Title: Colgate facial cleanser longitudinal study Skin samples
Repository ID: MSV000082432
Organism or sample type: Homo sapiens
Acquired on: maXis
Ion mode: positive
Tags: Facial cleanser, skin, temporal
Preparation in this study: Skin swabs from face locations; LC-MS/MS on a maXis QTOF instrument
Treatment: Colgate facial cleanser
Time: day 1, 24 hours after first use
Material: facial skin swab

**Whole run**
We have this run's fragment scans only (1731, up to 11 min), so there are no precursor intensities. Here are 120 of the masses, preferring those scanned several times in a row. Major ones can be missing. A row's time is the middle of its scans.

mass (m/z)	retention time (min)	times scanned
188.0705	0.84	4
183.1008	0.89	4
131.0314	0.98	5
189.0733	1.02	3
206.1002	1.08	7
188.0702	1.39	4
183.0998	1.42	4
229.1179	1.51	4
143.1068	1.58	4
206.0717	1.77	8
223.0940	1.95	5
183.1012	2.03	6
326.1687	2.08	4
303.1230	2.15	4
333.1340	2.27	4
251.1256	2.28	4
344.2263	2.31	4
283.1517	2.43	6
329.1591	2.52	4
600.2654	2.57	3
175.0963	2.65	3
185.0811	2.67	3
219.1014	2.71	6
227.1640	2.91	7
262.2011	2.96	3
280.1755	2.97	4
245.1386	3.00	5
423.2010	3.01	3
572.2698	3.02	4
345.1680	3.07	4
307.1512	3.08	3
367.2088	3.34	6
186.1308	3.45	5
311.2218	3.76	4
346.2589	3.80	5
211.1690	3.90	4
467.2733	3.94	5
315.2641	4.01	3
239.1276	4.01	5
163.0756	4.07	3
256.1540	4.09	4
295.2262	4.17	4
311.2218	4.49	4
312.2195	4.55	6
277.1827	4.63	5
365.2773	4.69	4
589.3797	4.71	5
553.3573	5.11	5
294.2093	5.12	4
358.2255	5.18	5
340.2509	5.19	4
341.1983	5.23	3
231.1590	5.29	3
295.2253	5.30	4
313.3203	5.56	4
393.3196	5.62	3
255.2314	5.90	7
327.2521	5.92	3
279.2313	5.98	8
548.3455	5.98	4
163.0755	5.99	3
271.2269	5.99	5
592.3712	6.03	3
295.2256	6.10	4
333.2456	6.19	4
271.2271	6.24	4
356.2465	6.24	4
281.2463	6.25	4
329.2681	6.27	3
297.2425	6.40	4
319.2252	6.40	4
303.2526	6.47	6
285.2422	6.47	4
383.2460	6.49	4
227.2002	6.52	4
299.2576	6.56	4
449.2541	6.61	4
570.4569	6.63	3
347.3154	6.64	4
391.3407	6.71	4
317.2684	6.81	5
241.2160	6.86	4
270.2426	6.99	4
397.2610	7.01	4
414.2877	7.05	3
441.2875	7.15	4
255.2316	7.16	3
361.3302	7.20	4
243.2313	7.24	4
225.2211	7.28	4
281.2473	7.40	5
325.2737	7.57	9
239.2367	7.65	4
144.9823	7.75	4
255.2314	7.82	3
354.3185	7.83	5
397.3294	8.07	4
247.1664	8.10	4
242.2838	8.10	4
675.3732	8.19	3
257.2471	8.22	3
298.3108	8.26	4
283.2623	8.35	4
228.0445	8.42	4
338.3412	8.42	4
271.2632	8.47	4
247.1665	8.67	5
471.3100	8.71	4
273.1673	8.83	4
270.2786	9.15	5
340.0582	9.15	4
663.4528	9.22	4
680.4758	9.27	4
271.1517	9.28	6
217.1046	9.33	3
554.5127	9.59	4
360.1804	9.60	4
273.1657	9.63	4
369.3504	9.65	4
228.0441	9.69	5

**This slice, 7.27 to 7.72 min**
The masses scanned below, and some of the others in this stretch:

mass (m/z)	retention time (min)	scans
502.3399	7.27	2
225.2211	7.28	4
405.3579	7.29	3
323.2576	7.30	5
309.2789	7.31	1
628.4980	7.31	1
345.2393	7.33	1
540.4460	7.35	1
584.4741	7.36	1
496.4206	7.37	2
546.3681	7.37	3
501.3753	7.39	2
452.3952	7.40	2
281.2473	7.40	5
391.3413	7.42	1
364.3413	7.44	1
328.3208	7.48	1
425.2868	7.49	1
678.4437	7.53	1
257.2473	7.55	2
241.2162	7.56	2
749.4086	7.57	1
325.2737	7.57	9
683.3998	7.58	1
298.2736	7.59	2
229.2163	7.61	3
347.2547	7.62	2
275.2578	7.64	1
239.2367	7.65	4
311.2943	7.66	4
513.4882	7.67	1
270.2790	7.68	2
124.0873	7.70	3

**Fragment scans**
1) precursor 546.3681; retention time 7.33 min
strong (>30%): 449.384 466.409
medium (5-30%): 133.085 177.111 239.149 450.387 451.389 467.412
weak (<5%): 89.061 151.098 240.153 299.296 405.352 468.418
[M+NH4]+ of C25H52O9S; a weak lead is CCCCCCCCCCCCCCCOCCOCCOCCOCCOCCOS(=O)(=O)O or something close to it.

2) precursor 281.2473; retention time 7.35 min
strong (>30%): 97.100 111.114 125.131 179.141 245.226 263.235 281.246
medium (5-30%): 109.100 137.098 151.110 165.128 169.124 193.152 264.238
A weak lead: FA 18:2, C18H32O2, [M+H]+.

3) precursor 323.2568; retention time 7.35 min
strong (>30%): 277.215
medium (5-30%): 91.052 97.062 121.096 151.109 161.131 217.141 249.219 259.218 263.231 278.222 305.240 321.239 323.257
Ion C20H35O3+, likely [M+H]+ of C20H34O3; structure open.
Assigned peaks:
  161.131 = C12H17+
  249.219 = C17H29O+ loss of C3H6O2
  277.215 = C18H29O2+ loss of C2H6O
  323.257 = C20H35O3+ precursor

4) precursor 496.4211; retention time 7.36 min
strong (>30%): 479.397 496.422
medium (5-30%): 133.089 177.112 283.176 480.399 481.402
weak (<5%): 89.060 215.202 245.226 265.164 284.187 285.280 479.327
[M+NH4]+ of C26H54O7; a weak lead is 3,6,9,12,15,18-Hexaoxadotriacontan-1-ol, CCCCCCCCCCCCCCOCCOCCOCCOCCOCCOCCO or something close to it.
Assigned peaks:
  283.176 = C12H27O7+
  479.397 = C26H55O7+ loss of NH3
  496.422 = C26H58NO7+ precursor

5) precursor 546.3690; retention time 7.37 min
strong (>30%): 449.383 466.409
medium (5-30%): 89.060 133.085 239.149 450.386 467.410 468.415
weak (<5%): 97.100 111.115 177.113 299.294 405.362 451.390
Tentative composition C25H56NO9S+. A better scan would help confirm this.

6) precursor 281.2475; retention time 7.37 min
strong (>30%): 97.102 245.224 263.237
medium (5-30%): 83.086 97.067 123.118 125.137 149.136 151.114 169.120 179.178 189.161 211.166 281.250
A weak lead: FA 18:2, C18H32O2, [M+H]+.
Assigned peaks:
  83.086 = C6H11+
  97.102 = C7H13+
  179.178 = C13H23+
  245.224 = C18H29+ loss of 2 H2O
  263.237 = C18H31O+ loss of H2O
  281.250 = C18H33O2+ precursor

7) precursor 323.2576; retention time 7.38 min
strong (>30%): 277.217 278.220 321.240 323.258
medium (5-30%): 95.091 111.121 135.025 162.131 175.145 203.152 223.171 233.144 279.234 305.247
Ion formula C20H35O3+; adduct and structure open.

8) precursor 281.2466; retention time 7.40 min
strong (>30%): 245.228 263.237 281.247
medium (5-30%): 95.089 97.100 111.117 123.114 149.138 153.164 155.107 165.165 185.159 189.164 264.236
Ion formula C18H33O2+; adduct and structure open.
Assigned peaks:
  97.100 = C7H13+
  111.117 = C8H15+
  153.164 = C11H21+
  155.107 = C9H15O2+
  165.165 = C12H21+
  245.228 = C18H29+ loss of 2 H2O
  263.237 = C18H31O+ loss of H2O
  281.247 = C18H33O2+ precursor

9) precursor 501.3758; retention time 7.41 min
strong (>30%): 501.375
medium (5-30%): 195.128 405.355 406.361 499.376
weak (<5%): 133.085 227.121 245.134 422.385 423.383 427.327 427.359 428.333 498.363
Elutes with scan 4, and together they fit one molecule, C26H54O7, as [M+NH4]+ there and [M+Na]+ here. The ion is then C26H54NaO7+.

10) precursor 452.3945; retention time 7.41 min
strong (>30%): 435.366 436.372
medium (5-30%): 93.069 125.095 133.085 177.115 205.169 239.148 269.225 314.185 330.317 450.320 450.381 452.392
Ion C24H54NO6+, likely [M+NH4]+ of C24H50O6; structure open. A better scan would help confirm this.
Assigned peaks:
  93.069 = C7H9+
  125.095 = C8H13O+
  239.148 = C10H23O6+
  435.366 = C24H51O6+ loss of NH3
  452.392 = C24H54NO6+ precursor
Structure candidates for C24H50O6 [M+NH4]+, most likely first:
  CCCCCCCCCCCCCCOCCOCCOCCOCCOCCO, p=0.47
  other, p=0.53

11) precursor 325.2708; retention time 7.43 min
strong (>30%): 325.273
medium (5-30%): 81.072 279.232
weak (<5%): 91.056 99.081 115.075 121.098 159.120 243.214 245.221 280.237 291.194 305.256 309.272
Tentative composition C20H37O3+. A better scan would help confirm this.

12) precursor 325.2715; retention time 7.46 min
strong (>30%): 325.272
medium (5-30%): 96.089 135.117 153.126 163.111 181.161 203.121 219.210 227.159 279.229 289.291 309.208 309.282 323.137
Ion formula C20H37O3+; adduct and structure open. A better scan would help confirm this.

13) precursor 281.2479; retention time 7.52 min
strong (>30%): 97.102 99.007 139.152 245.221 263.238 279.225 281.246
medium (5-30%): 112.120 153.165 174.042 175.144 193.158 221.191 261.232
Ion C18H33O2+, likely [M+H]+ of C18H32O2; structure open. Much of the strong signal is not assigned to this ion.

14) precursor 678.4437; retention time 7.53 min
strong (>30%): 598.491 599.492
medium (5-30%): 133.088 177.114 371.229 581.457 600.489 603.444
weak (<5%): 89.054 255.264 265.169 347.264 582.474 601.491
Tentative composition C31H68NO12S+. Another ion of the same compound would help confirm this.

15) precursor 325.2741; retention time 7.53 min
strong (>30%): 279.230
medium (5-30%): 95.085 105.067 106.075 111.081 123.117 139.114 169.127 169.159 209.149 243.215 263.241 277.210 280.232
Tentative composition C20H37O3+.
Assigned peaks:
  95.085 = C7H11+
  111.081 = C7H11O+
  123.117 = C9H15+
  169.159 = C11H21O+
  279.230 = C18H31O2+ loss of C2H6O

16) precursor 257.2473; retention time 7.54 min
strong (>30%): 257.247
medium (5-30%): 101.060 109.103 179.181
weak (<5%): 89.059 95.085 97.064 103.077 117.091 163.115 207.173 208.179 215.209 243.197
Ion formula C16H33O2+; adduct and structure open.

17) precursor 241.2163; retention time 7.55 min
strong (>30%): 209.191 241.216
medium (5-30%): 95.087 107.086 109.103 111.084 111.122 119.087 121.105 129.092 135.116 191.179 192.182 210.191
Ion C15H29O2+, likely [M+H]+ of C15H28O2; structure open. A better scan would help confirm this.
Assigned peaks:
  107.086 = C8H11+
  129.092 = C7H13O2+
  191.179 = C14H23+
  209.191 = C14H25O+ loss of CH4O
  241.216 = C15H29O2+ precursor

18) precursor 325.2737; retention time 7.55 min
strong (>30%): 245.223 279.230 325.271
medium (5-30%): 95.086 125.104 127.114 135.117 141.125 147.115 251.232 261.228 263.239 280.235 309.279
Tentative composition C20H37O3+.

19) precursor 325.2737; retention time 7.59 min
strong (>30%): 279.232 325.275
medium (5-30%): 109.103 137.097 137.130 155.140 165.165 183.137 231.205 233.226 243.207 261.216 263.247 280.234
Tentative composition C20H37O3+.
Assigned peaks:
  137.097 = C9H13O+
  183.137 = C11H19O2+
  233.226 = C17H29+ loss of C3H8O3
  279.232 = C18H31O2+ loss of C2H6O
  325.275 = C20H37O3+ precursor

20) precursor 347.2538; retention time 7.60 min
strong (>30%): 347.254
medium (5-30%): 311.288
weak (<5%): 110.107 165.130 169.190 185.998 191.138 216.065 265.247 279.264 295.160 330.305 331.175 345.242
Tentative composition C20H36NaO3+. Another ion of the same compound would help confirm this.

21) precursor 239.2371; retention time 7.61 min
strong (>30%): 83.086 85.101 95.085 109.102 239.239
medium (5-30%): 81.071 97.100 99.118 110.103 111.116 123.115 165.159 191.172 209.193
Low-mass fragments fit 111.116 C8H15+, 97.100 C7H13+, 95.085 C7H11+, 85.101 C6H13+, 83.086 C6H11+, 81.071 C6H9+.

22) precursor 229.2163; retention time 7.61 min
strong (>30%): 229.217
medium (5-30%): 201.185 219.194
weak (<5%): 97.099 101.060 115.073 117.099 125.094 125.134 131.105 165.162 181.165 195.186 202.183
[M+H]+ of C14H28O2; a weak lead is Ethyl dodecanoate, CCCCCCCCCCCC(=O)OCC or something close to it. Class: Fatty Acyls.
Assigned peaks:
  101.060 = C5H9O2+
  131.105 = C7H15O2+ loss of C7H14
  201.185 = C12H25O2+ loss of C2H4
  229.217 = C14H29O2+ precursor
Structure candidates for C14H28O2 [M+H]+, most likely first:
  Ethyl dodecanoate, CCCCCCCCCCCC(=O)OCC, p=0.38
  other, p=0.62

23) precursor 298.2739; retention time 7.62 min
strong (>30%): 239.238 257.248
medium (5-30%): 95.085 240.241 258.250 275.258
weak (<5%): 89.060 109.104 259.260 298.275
Ion formula C18H36NO2+; adduct and structure open.
Assigned peaks:
  95.085 = C7H11+
  239.238 = C16H31O+ loss of C2H5NO
  257.248 = C16H33O2+ loss of C2H3N
  298.275 = C18H36NO2+ precursor

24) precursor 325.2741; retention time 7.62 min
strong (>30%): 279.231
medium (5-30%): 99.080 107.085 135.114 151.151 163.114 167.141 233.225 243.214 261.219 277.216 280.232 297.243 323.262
Ion formula C20H37O3+; adduct and structure open.
Assigned peaks:
  99.080 = C6H11O+
  107.085 = C8H11+
  233.225 = C17H29+ loss of C3H8O3
  261.219 = C18H29O+
  277.216 = C18H29O2+
  279.231 = C18H31O2+ loss of C2H6O
  297.243 = C18H33O3+ loss of C2H4

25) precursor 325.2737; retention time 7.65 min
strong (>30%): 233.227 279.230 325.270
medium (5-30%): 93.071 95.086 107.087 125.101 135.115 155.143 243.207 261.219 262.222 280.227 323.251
Losses from the precursor: C2H6O to 279.230. Ranked ion formulas (unconfirmed): C20H37O3+, score 0.56. Under C20H37O3+: fragment formulas: 279.230 C18H31O2+, 261.219 C18H29O+, 233.227 C17H29+, 155.143 C10H19O+, 95.086 C7H11+, 93.071 C7H9+.

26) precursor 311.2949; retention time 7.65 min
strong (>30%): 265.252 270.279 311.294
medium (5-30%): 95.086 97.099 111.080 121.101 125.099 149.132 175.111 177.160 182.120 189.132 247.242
Tentative composition C20H39O2+.

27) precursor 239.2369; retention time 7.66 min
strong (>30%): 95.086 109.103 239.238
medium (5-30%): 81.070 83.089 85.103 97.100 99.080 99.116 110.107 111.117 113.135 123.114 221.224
Ion C16H31O+, likely [M+H-H2O]+ of C16H32O2; structure open. A better scan would help confirm this.
Assigned peaks:
  81.070 = C6H9+
  95.086 = C7H11+
  99.080 = C6H11O+
  99.116 = C7H15+
  111.117 = C8H15+
  221.224 = C16H29+ loss of H2O
  239.238 = C16H31O+ precursor
Structure candidates for C16H32O2 [M+H-H2O]+, most likely first:
  Palmitic acid, CCCCCCCCCCCCCCCC(=O)O, p=0.42
  2,3-dimethyltetradecanoic acid, CCCCCCCCCCCC(C)C(C)C(=O)O, p=0.03
  other, p=0.55

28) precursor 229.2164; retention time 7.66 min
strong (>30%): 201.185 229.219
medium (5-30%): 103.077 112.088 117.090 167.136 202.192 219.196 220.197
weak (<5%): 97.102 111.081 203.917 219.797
Losses from the precursor: C2H4 to 201.185. Low-mass fragments fit 97.102 C7H13+.

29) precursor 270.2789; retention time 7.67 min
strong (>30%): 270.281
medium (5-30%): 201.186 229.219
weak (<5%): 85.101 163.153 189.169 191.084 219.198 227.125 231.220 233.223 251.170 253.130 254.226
Tentative composition C17H36NO+. A better scan would help confirm this.

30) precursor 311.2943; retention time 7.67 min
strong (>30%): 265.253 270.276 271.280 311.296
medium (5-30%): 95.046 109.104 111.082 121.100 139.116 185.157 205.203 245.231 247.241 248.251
Probably FA 18:1 ethyl ester, C20H38O2, as [M+H]+.

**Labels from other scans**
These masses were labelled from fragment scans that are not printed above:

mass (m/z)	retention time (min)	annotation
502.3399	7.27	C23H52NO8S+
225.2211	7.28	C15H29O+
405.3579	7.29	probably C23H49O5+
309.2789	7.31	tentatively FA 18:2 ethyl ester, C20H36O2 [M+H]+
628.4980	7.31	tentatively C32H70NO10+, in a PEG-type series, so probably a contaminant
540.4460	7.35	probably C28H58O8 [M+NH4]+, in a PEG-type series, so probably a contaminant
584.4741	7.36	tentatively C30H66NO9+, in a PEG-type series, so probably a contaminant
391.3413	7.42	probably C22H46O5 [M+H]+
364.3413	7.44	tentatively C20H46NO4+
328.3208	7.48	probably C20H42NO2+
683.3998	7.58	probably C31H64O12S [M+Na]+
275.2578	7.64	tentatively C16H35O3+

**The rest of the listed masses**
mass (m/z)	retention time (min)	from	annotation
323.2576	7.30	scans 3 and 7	probably C20H34O3 [M+H]+
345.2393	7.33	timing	probably [M+Na]+ of the molecule that gives 323.2576 (C20H34O3)
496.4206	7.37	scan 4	tentatively 3,6,9,12,15,18-Hexaoxadotriacontan-1-ol or an isomer, C26H54O7 [M+NH4]+, usually a lab contaminant
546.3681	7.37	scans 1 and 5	tentatively CCCCCCCCCCCCCCCOCCOCCOCCOCCOCCOS(=O)(=O)O or an isomer, C25H52O9S [M+NH4]+, usually a lab contaminant
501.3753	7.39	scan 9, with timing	probably [M+Na]+ of the molecule that gives 496.4206 (tentatively 3,6,9,12,15,18-Hexaoxadotriacontan-1-ol or an isomer), usually a lab contaminant
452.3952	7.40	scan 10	probably C24H50O6 [M+NH4]+, in a PEG-type series, so probably a contaminant
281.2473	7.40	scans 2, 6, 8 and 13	tentatively FA 18:2, C18H32O2 [M+H]+
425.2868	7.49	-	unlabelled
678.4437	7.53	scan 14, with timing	probably [M+NH4]+ of the molecule that gives 683.3998 (C31H64O12S)
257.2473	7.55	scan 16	probably C16H33O2+
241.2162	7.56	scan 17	probably C15H28O2 [M+H]+
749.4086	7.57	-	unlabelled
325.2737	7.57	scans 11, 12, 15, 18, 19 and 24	tentatively C20H37O3+
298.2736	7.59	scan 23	C18H36NO2+
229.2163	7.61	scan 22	tentatively Ethyl dodecanoate or an isomer, C14H28O2 [M+H]+
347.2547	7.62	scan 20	tentatively C20H36NaO3+
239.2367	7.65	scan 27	probably C16H32O2 [M+H-H2O]+
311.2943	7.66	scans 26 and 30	likely FA 18:1 ethyl ester, C20H38O2 [M+H]+
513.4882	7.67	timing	probably [2M+H]+ of the molecule that gives 239.2367 (C16H32O2)
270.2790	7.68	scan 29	tentatively C17H36NO+
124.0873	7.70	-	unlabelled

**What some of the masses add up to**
- At 7.30 min, 2 masses probably come from one molecule, C20H34O3: 323.2576 [M+H]+ and 345.2393 [M+Na]+.
- At 7.37 min, 2 masses probably come from one molecule, tentatively 3,6,9,12,15,18-Hexaoxadotriacontan-1-ol or an isomer (C26H54O7), usually a lab contaminant: 496.4206 [M+NH4]+ and 501.3753 [M+Na]+.
- At 7.58 min, 2 masses probably come from one molecule, C31H64O12S: 683.3998 [M+Na]+ and 678.4437 [M+NH4]+.
- At 7.65 min, 2 masses probably come from one molecule, C16H32O2: 239.2367 [M+H-H2O]+ and 513.4882 [2M+H]+.